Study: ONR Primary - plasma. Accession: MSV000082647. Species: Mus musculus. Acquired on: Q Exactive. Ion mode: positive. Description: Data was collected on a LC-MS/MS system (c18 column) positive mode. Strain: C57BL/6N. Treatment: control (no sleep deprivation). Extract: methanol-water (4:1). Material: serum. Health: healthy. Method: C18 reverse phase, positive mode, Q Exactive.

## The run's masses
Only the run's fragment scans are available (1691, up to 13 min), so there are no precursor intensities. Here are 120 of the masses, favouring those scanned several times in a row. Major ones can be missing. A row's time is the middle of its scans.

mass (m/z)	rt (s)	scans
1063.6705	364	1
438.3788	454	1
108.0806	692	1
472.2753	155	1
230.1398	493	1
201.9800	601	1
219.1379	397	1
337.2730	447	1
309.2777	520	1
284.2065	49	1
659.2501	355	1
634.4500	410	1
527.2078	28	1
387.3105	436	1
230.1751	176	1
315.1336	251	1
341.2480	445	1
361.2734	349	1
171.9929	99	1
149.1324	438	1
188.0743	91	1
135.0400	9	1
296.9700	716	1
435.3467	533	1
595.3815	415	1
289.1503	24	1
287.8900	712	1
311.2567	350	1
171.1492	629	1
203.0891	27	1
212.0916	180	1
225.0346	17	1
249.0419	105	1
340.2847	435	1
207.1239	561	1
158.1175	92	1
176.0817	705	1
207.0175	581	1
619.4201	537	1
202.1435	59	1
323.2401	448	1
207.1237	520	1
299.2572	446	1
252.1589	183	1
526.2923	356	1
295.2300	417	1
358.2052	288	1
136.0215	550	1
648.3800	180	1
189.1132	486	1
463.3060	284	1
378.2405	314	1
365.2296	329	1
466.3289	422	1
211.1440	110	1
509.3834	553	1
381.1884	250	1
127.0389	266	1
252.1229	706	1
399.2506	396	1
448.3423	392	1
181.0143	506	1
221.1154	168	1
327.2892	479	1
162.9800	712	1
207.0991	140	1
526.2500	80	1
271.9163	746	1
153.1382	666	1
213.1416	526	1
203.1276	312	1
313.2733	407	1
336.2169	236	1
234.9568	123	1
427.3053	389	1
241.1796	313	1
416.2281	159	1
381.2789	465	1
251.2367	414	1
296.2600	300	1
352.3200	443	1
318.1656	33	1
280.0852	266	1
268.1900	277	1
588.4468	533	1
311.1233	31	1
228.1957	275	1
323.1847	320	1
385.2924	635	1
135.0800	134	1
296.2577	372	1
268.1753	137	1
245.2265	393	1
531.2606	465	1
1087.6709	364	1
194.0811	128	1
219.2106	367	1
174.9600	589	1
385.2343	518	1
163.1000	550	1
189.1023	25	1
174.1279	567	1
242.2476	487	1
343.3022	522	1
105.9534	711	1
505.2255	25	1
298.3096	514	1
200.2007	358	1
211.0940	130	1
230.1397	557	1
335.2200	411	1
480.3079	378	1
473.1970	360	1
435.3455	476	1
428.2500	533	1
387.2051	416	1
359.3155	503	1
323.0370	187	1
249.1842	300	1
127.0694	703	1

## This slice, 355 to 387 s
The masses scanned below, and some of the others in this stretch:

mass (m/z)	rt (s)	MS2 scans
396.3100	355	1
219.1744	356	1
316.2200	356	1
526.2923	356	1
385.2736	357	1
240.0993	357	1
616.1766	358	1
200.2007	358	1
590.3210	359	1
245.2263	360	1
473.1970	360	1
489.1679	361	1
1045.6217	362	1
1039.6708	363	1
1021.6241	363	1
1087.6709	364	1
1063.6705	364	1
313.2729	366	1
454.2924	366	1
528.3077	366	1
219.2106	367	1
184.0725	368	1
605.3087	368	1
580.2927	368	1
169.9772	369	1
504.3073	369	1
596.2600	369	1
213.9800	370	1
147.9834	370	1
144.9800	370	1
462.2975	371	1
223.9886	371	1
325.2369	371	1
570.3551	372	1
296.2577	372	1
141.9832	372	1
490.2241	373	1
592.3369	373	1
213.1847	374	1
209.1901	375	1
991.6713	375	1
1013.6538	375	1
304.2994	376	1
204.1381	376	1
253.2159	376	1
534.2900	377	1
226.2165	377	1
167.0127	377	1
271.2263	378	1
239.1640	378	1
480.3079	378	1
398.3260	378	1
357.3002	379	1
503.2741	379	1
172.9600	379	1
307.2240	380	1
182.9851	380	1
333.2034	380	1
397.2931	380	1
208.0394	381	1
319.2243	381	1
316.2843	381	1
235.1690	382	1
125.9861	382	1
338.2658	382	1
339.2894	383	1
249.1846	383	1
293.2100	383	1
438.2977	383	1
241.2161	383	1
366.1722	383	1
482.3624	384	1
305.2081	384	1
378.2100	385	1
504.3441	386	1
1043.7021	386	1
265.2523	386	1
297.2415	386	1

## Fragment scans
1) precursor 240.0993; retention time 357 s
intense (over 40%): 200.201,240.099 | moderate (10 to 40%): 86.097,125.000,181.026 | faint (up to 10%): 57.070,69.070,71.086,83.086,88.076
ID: The ion is C8H19NO5P+. A better scan would help confirm this.

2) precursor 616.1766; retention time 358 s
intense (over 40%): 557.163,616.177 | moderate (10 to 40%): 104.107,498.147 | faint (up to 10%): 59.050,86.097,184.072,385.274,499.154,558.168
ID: Low-mass fragments fit 104.107 C5H14NO+, 86.097 C5H12N+, 59.050 C3H7O+. Possible markers: 104.107 (choline). Formula: undetermined. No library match.

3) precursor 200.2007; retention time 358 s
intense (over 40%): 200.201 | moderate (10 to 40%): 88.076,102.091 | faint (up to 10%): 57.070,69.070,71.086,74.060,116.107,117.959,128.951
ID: Likely Dodecanamide, CCCCCCCCCCCC(N)=O or a close isomer (C12H25NO, [M+H]+). Confidence 0.76. Likely class: Fatty Acyls.
Assigned peaks: m/z 200.201 C12H26NO+ (precursor); m/z 116.107 C6H14NO+; m/z 102.091 C5H12NO+; m/z 88.076 C4H10NO+; m/z 74.060 C3H8NO+; m/z 71.086 C5H11+; m/z 69.070 C5H9+; m/z 57.070 C4H9+

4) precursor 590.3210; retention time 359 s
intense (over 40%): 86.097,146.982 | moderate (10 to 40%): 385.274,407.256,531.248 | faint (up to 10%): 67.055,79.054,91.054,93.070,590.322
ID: A weak lead: LPC 22:6, C30H50NO7P, [M+Na]+. Confidence 0.60.
Assigned peaks: m/z 590.322 C30H50NNaO7P+ (precursor); m/z 531.248 C27H41NaO7P+; m/z 385.274 C25H37O3+; m/z 146.982 C2H5NaO4P+; m/z 93.070 C7H9+; m/z 91.054 C7H7+; m/z 86.097 C5H12N+; m/z 79.054 C6H7+; m/z 67.055 C5H7+

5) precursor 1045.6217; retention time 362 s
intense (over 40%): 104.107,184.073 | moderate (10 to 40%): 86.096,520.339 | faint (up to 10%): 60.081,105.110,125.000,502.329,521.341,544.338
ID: Low-mass fragments fit 104.107 C5H14NO+, 86.096 C5H12N+. Possible markers: 104.107 (choline). Formula: undetermined. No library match.

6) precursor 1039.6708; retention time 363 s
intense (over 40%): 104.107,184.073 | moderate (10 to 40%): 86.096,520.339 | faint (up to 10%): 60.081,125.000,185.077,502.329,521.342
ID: Best ion formula, uncertain: C52H101N2O14P2+. Confidence 0.84. Likely class: Glycerophospholipids.
Assigned peaks: m/z 502.329 C26H49NO6P+; m/z 184.073 C5H15NO4P+; m/z 125.000 C2H6O4P+; m/z 104.107 C5H14NO+; m/z 86.096 C5H12N+; m/z 60.081 C3H10N+

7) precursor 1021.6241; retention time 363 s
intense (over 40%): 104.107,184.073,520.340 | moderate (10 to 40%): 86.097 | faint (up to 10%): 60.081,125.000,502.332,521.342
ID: Low-mass fragments fit 104.107 C5H14NO+, 86.097 C5H12N+. Possible markers: 104.107 (choline). Formula: undetermined. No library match.

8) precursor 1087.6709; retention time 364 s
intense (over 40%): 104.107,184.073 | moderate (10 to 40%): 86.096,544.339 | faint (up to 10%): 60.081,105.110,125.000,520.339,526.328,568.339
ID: Best ion formula, uncertain: C56H101N2O14P2+. Confidence 0.59.
Assigned peaks: m/z 184.073 C5H15NO4P+; m/z 125.000 C2H6O4P+; m/z 104.107 C5H14NO+; m/z 86.096 C5H12N+; m/z 60.081 C3H10N+

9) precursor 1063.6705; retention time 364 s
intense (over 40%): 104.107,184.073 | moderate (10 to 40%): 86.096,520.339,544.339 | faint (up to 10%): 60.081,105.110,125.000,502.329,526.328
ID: Low-mass fragments fit 104.107 C5H14NO+, 86.096 C5H12N+. Possible markers: 104.107 (choline). Formula: undetermined. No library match.

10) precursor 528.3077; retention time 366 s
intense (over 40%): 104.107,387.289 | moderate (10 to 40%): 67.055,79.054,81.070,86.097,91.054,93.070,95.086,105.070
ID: Best ion formula, uncertain: C27H47NO7P+. Confidence 0.65.
Assigned peaks: m/z 387.289 C25H39O3+; m/z 105.070 C8H9+; m/z 104.107 C5H14NO+; m/z 95.086 C7H11+; m/z 93.070 C7H9+; m/z 91.054 C7H7+; m/z 86.097 C5H12N+; m/z 81.070 C6H9+; m/z 79.054 C6H7+; m/z 67.055 C5H7+

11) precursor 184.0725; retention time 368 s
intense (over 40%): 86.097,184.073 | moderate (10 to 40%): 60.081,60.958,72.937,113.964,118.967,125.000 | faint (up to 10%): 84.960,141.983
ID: [M]+ of C5H15NO4P, probably Phosphocholine, C[N+](C)(C)CCOP(=O)([O-])O. Confidence 0.84.
Assigned peaks: m/z 184.073 C5H15NO4P+ (precursor); m/z 125.000 C2H6O4P+; m/z 86.097 C5H12N+; m/z 60.081 C3H10N+ protonated trimethylamine
Ranked candidates for C5H14NO4P [M]+: Phosphocholine, C[N+](C)(C)CCOP(=O)([O-])O (0.84); something else (0.16)

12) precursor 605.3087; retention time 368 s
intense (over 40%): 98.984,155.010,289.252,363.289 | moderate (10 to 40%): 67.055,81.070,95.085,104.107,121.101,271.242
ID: Best ion formula, uncertain: C29H50O11P+. Confidence 0.71.
Assigned peaks: m/z 363.289 C23H39O3+; m/z 289.252 C20H33O+; m/z 271.242 C20H31+; m/z 155.010 C3H8O5P+; m/z 121.101 C9H13+; m/z 98.984 H4O4P+; m/z 95.085 C7H11+; m/z 81.070 C6H9+; m/z 67.055 C5H7+

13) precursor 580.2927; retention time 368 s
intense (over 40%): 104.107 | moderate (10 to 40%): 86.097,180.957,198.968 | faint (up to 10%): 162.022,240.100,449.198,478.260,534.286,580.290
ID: Low-mass fragments fit 104.107 C5H14NO+, 86.097 C5H12N+. Possible markers: 104.107 (choline). Formula candidates: C28H47NNaO8S+ 0.10. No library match.

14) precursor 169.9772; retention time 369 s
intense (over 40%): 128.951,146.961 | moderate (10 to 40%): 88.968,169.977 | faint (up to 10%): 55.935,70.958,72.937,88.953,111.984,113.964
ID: Likely inorganic or metal-containing ion. Confidence 0.80.

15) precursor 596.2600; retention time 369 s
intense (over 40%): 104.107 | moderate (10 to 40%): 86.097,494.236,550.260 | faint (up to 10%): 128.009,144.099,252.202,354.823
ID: Low-mass fragments fit 104.107 C5H14NO+, 86.097 C5H12N+. Possible markers: 104.107 (choline). Formula: undetermined. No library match.

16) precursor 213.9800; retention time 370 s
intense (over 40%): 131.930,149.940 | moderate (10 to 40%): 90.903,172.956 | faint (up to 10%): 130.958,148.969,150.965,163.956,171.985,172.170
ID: Likely inorganic or metal-containing ion. Confidence 0.80.

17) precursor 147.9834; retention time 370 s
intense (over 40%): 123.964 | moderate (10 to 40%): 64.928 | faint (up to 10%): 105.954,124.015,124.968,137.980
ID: Likely inorganic or metal-containing ion. Confidence 0.80.

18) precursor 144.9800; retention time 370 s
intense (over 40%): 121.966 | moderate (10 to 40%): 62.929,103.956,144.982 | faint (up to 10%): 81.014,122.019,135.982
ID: Likely inorganic or metal-containing ion. A better scan would help confirm this. Confidence 0.78.

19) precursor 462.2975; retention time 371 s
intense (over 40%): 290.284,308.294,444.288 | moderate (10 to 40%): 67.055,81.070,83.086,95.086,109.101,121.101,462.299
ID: Probably LPE O-18:3, C23H44NO6P, as [M+H]+. Confidence 0.80.
Assigned peaks: m/z 462.299 C23H45NO6P+ (precursor); m/z 444.288 C23H43NO5P+; m/z 308.294 C20H38NO+; m/z 290.284 C20H36N+; m/z 121.101 C9H13+; m/z 109.101 C8H13+; m/z 95.086 C7H11+; m/z 83.086 C6H11+; m/z 81.070 C6H9+; m/z 67.055 C5H7+

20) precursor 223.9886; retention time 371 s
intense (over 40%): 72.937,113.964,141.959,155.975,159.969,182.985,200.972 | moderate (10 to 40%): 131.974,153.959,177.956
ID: Likely inorganic or metal-containing ion. Confidence 0.80.

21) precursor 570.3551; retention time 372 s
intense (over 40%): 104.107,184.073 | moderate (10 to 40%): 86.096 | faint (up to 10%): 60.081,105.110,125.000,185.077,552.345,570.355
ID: [M+H]+ of LPC 22:5, C30H52NO7P (rule-based lipid annotation).
Assigned peaks: m/z 570.355 C30H53NO7P+ (precursor); m/z 184.073 C5H15NO4P+; m/z 125.000 C2H6O4P+; m/z 104.107 C5H14NO+; m/z 86.096 C5H12N+; m/z 60.081 C3H10N+

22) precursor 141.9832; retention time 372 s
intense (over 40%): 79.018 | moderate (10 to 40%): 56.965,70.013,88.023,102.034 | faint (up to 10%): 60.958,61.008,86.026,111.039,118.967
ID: Low-mass fragments fit 79.018 C5H3O+. Formula: undetermined. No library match.

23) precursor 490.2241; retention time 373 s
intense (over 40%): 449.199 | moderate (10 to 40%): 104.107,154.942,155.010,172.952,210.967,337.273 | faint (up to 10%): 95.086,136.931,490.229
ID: Low-mass fragments fit 104.107 C5H14NO+, 95.086 C7H11+. Formula: undetermined. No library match.

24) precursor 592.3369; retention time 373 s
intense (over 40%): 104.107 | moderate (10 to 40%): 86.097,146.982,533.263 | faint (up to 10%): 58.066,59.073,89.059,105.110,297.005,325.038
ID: Appears at about the same time as scan 21, and the two masses fit one molecule, C30H52NO7P, as [M+H]+ there and [M+Na]+ here. Probably LPC 22:5, C30H52NO7P, as [M+Na]+. Confidence 0.87.
Assigned peaks: m/z 533.263 C27H43NaO7P+; m/z 146.982 C2H5NaO4P+; m/z 104.107 C5H14NO+; m/z 86.097 C5H12N+

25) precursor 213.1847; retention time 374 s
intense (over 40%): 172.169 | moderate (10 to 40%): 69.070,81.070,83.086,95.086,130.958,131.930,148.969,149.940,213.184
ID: C13H25O2+; most likely C13H24O2 as [M+H]+. No structure assigned. Much of the strong signal is not assigned to this ion.

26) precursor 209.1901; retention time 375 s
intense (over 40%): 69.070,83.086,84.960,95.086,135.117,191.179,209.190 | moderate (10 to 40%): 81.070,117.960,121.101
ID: C14H25O+; most likely C14H26O2 as [M+H-H2O]+. No structure assigned. Confidence 0.87. Likely class: Fatty Acyls.
Assigned peaks: m/z 209.190 C14H25O+ (precursor); m/z 191.179 C14H23+; m/z 135.117 C10H15+; m/z 121.101 C9H13+; m/z 95.086 C7H11+; m/z 83.086 C6H11+; m/z 81.070 C6H9+; m/z 69.070 C5H9+

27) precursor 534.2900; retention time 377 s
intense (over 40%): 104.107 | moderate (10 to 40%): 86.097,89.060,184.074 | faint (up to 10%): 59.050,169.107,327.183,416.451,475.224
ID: Low-mass fragments fit 104.107 C5H14NO+, 89.060 C4H9O2+, 86.097 C5H12N+, 59.050 C3H7O+. Possible markers: 104.107 (choline). Formula: undetermined. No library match.

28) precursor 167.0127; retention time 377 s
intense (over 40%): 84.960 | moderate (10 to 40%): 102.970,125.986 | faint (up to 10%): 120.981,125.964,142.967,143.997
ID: Likely inorganic or metal-containing ion. Confidence 0.80.

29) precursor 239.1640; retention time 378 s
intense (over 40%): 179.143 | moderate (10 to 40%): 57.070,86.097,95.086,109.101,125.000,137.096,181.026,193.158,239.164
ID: Mass differences fit CH2O2 to 193.158, C2H4O2 to 179.143. Low-mass fragments fit 137.096 C9H13O+, 109.101 C8H13+, 95.086 C7H11+, 86.097 C5H12N+, 57.070 C4H9+. Possible markers: 86.097 (leucine or isoleucine immonium). Formula: undetermined. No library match.

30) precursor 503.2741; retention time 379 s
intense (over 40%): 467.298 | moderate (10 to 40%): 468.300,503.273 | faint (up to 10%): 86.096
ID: Mass differences fit HCl to 467.298. Low-mass fragments fit 86.096 C5H12N+. Formula: undetermined. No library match.

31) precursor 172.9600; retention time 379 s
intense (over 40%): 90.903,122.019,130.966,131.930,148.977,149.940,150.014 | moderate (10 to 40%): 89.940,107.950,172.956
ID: Likely inorganic or metal-containing ion. Confidence 0.80.

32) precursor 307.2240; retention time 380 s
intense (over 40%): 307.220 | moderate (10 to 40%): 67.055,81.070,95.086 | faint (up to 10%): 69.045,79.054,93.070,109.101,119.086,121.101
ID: Low-mass fragments fit 109.101 C8H13+, 95.086 C7H11+, 93.070 C7H9+, 81.070 C6H9+, 79.054 C6H7+, 69.045 C3H5N2+, 67.055 C5H7+. Formula candidates: C15H27N6O+ 0.16. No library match.

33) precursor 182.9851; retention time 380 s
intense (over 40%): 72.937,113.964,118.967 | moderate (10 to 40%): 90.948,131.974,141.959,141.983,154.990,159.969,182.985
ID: Likely inorganic or metal-containing ion. Confidence 0.80.

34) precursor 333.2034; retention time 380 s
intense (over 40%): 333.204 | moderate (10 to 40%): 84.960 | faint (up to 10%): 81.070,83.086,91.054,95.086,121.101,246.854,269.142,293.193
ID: The ion is C18H30NaO4+. Another ion of the same compound would help confirm this. Confidence 0.97.
Assigned peaks: m/z 333.204 C18H30NaO4+ (precursor); m/z 121.101 C9H13+; m/z 95.086 C7H11+; m/z 91.054 C7H7+; m/z 83.086 C6H11+; m/z 81.070 C6H9+

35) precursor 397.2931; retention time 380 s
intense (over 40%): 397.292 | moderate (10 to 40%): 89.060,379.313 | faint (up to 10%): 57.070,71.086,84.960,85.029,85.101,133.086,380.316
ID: Low-mass fragments fit 89.060 C4H9O2+, 85.101 C6H13+, 85.029 C4H5O2+, 71.086 C5H11+, 57.070 C4H9+. Possible markers: 89.060 (polyethylene glycol unit). Formula: undetermined. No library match.

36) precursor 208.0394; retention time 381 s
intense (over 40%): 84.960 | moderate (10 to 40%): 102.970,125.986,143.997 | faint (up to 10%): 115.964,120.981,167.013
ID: Likely calcium adduct ion: CaC7H10N3O2+. Confidence 0.80.

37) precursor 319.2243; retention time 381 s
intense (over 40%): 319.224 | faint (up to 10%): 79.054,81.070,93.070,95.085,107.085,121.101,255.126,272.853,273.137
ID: The ion is C18H32NaO3+. Another ion of the same compound would help confirm this. Confidence 0.97.
Assigned peaks: m/z 319.224 C18H32NaO3+ (precursor); m/z 121.101 C9H13+; m/z 107.085 C8H11+; m/z 95.085 C7H11+; m/z 93.070 C7H9+; m/z 81.070 C6H9+; m/z 79.054 C6H7+

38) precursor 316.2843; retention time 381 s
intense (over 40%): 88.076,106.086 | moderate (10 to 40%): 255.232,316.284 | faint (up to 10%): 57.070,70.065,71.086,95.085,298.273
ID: Likely N,N-bis(2-hydroxyethyl)tetradecanamide, CCCCCCCCCCCCCC(=O)N(CCO)CCO or a close isomer (C18H37NO3, [M+H]+). Confidence 0.73. Likely class: Fatty Acyls.
Assigned peaks: m/z 316.284 C18H38NO3+ (precursor); m/z 255.232 C16H31O2+; m/z 106.086 C4H12NO2+; m/z 88.076 C4H10NO+; m/z 70.065 C4H8N+

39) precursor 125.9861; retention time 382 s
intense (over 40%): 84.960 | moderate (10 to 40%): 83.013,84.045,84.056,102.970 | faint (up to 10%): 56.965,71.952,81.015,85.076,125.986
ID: Likely inorganic or metal-containing ion. Confidence 0.80.

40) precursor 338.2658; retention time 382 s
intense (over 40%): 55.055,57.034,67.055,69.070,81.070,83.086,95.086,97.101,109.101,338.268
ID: Appears at about the same time as scan 38, and the two masses fit one molecule, C18H37NO3, as [M+H]+ there and [M+Na]+ here. Without that clue: Low-mass fragments fit 109.101 C8H13+, 97.101 C7H13+, 95.086 C7H11+, 83.086 C6H11+, 81.070 C6H9+, 69.070 C5H9+, 67.055 C5H7+, 57.034 C3H5O+, 55.055 C4H7+. Formula: undetermined. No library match.

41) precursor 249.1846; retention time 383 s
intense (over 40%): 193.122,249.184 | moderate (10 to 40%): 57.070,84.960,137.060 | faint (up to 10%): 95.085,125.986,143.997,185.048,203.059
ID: [M+H]+ of C16H24O2, probably 3',5'-Bis(tert-butyl)-4'-hydroxyacetophenone, CC(=O)c1cc(C(C)(C)C)c(O)c(C(C)(C)C)c1. Confidence 0.75.
Assigned peaks: m/z 249.184 C16H25O2+ (precursor); m/z 193.122 C12H17O2+ (*c1cc(C(C)=O)cc(C(C)(C)C)c1O); m/z 137.060 C8H9O2+; m/z 95.085 C7H11+; m/z 57.070 C4H9+ (*C(C)(C)C)
Ranked candidates for C16H24O2 [M+H]+: 3',5'-Bis(tert-butyl)-4'-hydroxyacetophenone, CC(=O)c1cc(C(C)(C)C)c(O)c(C(C)(C)C)c1 (0.75); 1-(3,5-dibutyl-4-hydroxyphenyl)ethanone, CCCCc1cc(C(C)=O)cc(CCCC)c1O (0.05); something else (0.20)

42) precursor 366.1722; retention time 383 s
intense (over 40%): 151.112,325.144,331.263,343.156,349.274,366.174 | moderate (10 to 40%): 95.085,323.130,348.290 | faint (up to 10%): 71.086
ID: Low-mass fragments fit 151.112 C10H15O+, 95.085 C7H11+, 71.086 C5H11+. Formula: undetermined. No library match.

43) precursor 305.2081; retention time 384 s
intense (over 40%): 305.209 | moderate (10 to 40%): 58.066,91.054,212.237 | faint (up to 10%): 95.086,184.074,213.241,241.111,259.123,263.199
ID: The ion is C17H30NaO3+. Another ion of the same compound would help confirm this.

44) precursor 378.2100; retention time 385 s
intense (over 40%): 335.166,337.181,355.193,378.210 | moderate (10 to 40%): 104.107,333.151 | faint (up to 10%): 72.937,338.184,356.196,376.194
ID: Mass differences fit C2H7N to 333.151. Low-mass fragments fit 104.107 C5H14NO+. Formula: undetermined. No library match.

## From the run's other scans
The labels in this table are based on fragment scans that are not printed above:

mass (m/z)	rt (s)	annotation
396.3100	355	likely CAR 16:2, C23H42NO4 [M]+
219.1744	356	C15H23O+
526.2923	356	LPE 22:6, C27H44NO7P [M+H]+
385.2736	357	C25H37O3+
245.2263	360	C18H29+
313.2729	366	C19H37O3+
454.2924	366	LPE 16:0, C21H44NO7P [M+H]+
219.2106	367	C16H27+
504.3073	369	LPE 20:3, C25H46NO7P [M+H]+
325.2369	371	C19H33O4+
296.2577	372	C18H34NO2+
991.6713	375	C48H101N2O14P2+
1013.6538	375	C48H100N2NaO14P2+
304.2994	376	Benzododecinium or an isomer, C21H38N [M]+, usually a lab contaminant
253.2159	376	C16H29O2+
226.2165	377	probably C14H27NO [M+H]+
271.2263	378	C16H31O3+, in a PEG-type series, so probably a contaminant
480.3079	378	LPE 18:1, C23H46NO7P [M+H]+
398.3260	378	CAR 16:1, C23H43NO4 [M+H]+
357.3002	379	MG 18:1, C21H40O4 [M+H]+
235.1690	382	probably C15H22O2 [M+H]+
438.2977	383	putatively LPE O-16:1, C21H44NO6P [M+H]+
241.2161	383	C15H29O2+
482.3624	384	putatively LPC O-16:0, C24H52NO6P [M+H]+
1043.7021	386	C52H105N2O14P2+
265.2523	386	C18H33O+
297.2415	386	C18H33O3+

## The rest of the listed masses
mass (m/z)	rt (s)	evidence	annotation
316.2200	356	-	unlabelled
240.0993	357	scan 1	probably C8H19NO5P+
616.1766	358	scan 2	unlabelled
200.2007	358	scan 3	likely Dodecanamide or an isomer, C12H25NO [M+H]+, usually a lab contaminant
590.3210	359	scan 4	tentatively LPC 22:6, C30H50NO7P [M+Na]+
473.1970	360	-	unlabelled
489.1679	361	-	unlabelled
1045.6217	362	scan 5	unlabelled
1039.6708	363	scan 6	tentatively C52H101N2O14P2+
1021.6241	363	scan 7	unlabelled
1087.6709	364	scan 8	tentatively C56H101N2O14P2+
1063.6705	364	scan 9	unlabelled
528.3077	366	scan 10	tentatively C27H47NO7P+
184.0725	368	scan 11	likely Phosphocholine, C5H15NO4P [M]+
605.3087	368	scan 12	tentatively C29H50O11P+
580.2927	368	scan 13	unlabelled
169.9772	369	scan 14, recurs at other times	probably an inorganic or metal-containing ion (perhaps background, or a peak's tail)
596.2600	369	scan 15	unlabelled
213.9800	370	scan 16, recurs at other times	probably an inorganic or metal-containing ion (perhaps background, or a peak's tail)
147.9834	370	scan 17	probably an inorganic or metal-containing ion
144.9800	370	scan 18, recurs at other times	probably an inorganic or metal-containing ion (perhaps background, or a peak's tail)
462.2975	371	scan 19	likely LPE O-18:3, C23H44NO6P [M+H]+
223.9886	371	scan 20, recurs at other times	probably an inorganic or metal-containing ion (perhaps background, or a peak's tail)
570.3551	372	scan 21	LPC 22:5, C30H52NO7P [M+H]+
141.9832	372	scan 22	unlabelled
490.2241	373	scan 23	unlabelled
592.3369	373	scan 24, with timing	probably [M+Na]+ of the molecule that gives 570.3551 (LPC 22:5)
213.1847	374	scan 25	probably C13H24O2 [M+H]+ (the spectrum may be mixed)
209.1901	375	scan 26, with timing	probably [M+H-NH3]+ of the molecule that gives 226.2165 (C14H27NO)
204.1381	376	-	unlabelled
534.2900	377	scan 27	unlabelled
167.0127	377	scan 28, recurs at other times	probably an inorganic or metal-containing ion (perhaps background, or a peak's tail)
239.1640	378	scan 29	unlabelled
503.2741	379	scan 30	unlabelled
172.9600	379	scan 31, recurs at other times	probably an inorganic or metal-containing ion (perhaps background, or a peak's tail)
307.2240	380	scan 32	unlabelled
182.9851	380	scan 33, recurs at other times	probably an inorganic or metal-containing ion (perhaps background, or a peak's tail)
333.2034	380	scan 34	probably C18H30NaO4+
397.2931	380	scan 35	unlabelled
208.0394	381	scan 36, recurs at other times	probably a calcium adduct ion (perhaps background, or a peak's tail)
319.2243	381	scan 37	probably C18H32NaO3+
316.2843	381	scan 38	likely N,N-bis(2-hydroxyethyl)tetradecanamide or an isomer, C18H37NO3 [M+H]+, usually a lab contaminant
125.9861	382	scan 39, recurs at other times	probably an inorganic or metal-containing ion (perhaps background, or a peak's tail)
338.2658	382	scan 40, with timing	probably [M+Na]+ of the molecule that gives 316.2843 (likely N,N-bis(2-hydroxyethyl)tetradecanamide or an isomer), usually a lab contaminant
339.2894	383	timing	probably [M+H-H2O]+ of the molecule that gives 357.3002 (MG 18:1)
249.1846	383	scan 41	likely 3',5'-Bis(tert-butyl)-4'-hydroxyacetophenone, C16H24O2 [M+H]+, usually a lab contaminant
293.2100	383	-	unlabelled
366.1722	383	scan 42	unlabelled
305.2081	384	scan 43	probably C17H30NaO3+
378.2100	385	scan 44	unlabelled
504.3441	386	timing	probably [M+Na]+ of the molecule that gives 482.3624 (putatively LPC O-16:0)

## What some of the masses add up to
- At 372 s, 2 masses probably come from one molecule, LPC 22:5 (C30H52NO7P): 570.3551 [M+H]+ and 592.3369 [M+Na]+.
- At 377 s, 2 masses probably come from one molecule, C14H27NO: 226.2165 [M+H]+ and 209.1901 [M+H-NH3]+.
- At 379 s, 2 masses probably come from one molecule, MG 18:1 (C21H40O4): 357.3002 [M+H]+ and 339.2894 [M+H-H2O]+.
- At 381 s, 2 masses probably come from one molecule, likely N,N-bis(2-hydroxyethyl)tetradecanamide or an isomer (C18H37NO3), usually a lab contaminant: 316.2843 [M+H]+ and 338.2658 [M+Na]+.
- At 384 s, 2 masses probably come from one molecule, putatively LPC O-16:0 (C24H52NO6P): 482.3624 [M+H]+ and 504.3441 [M+Na]+.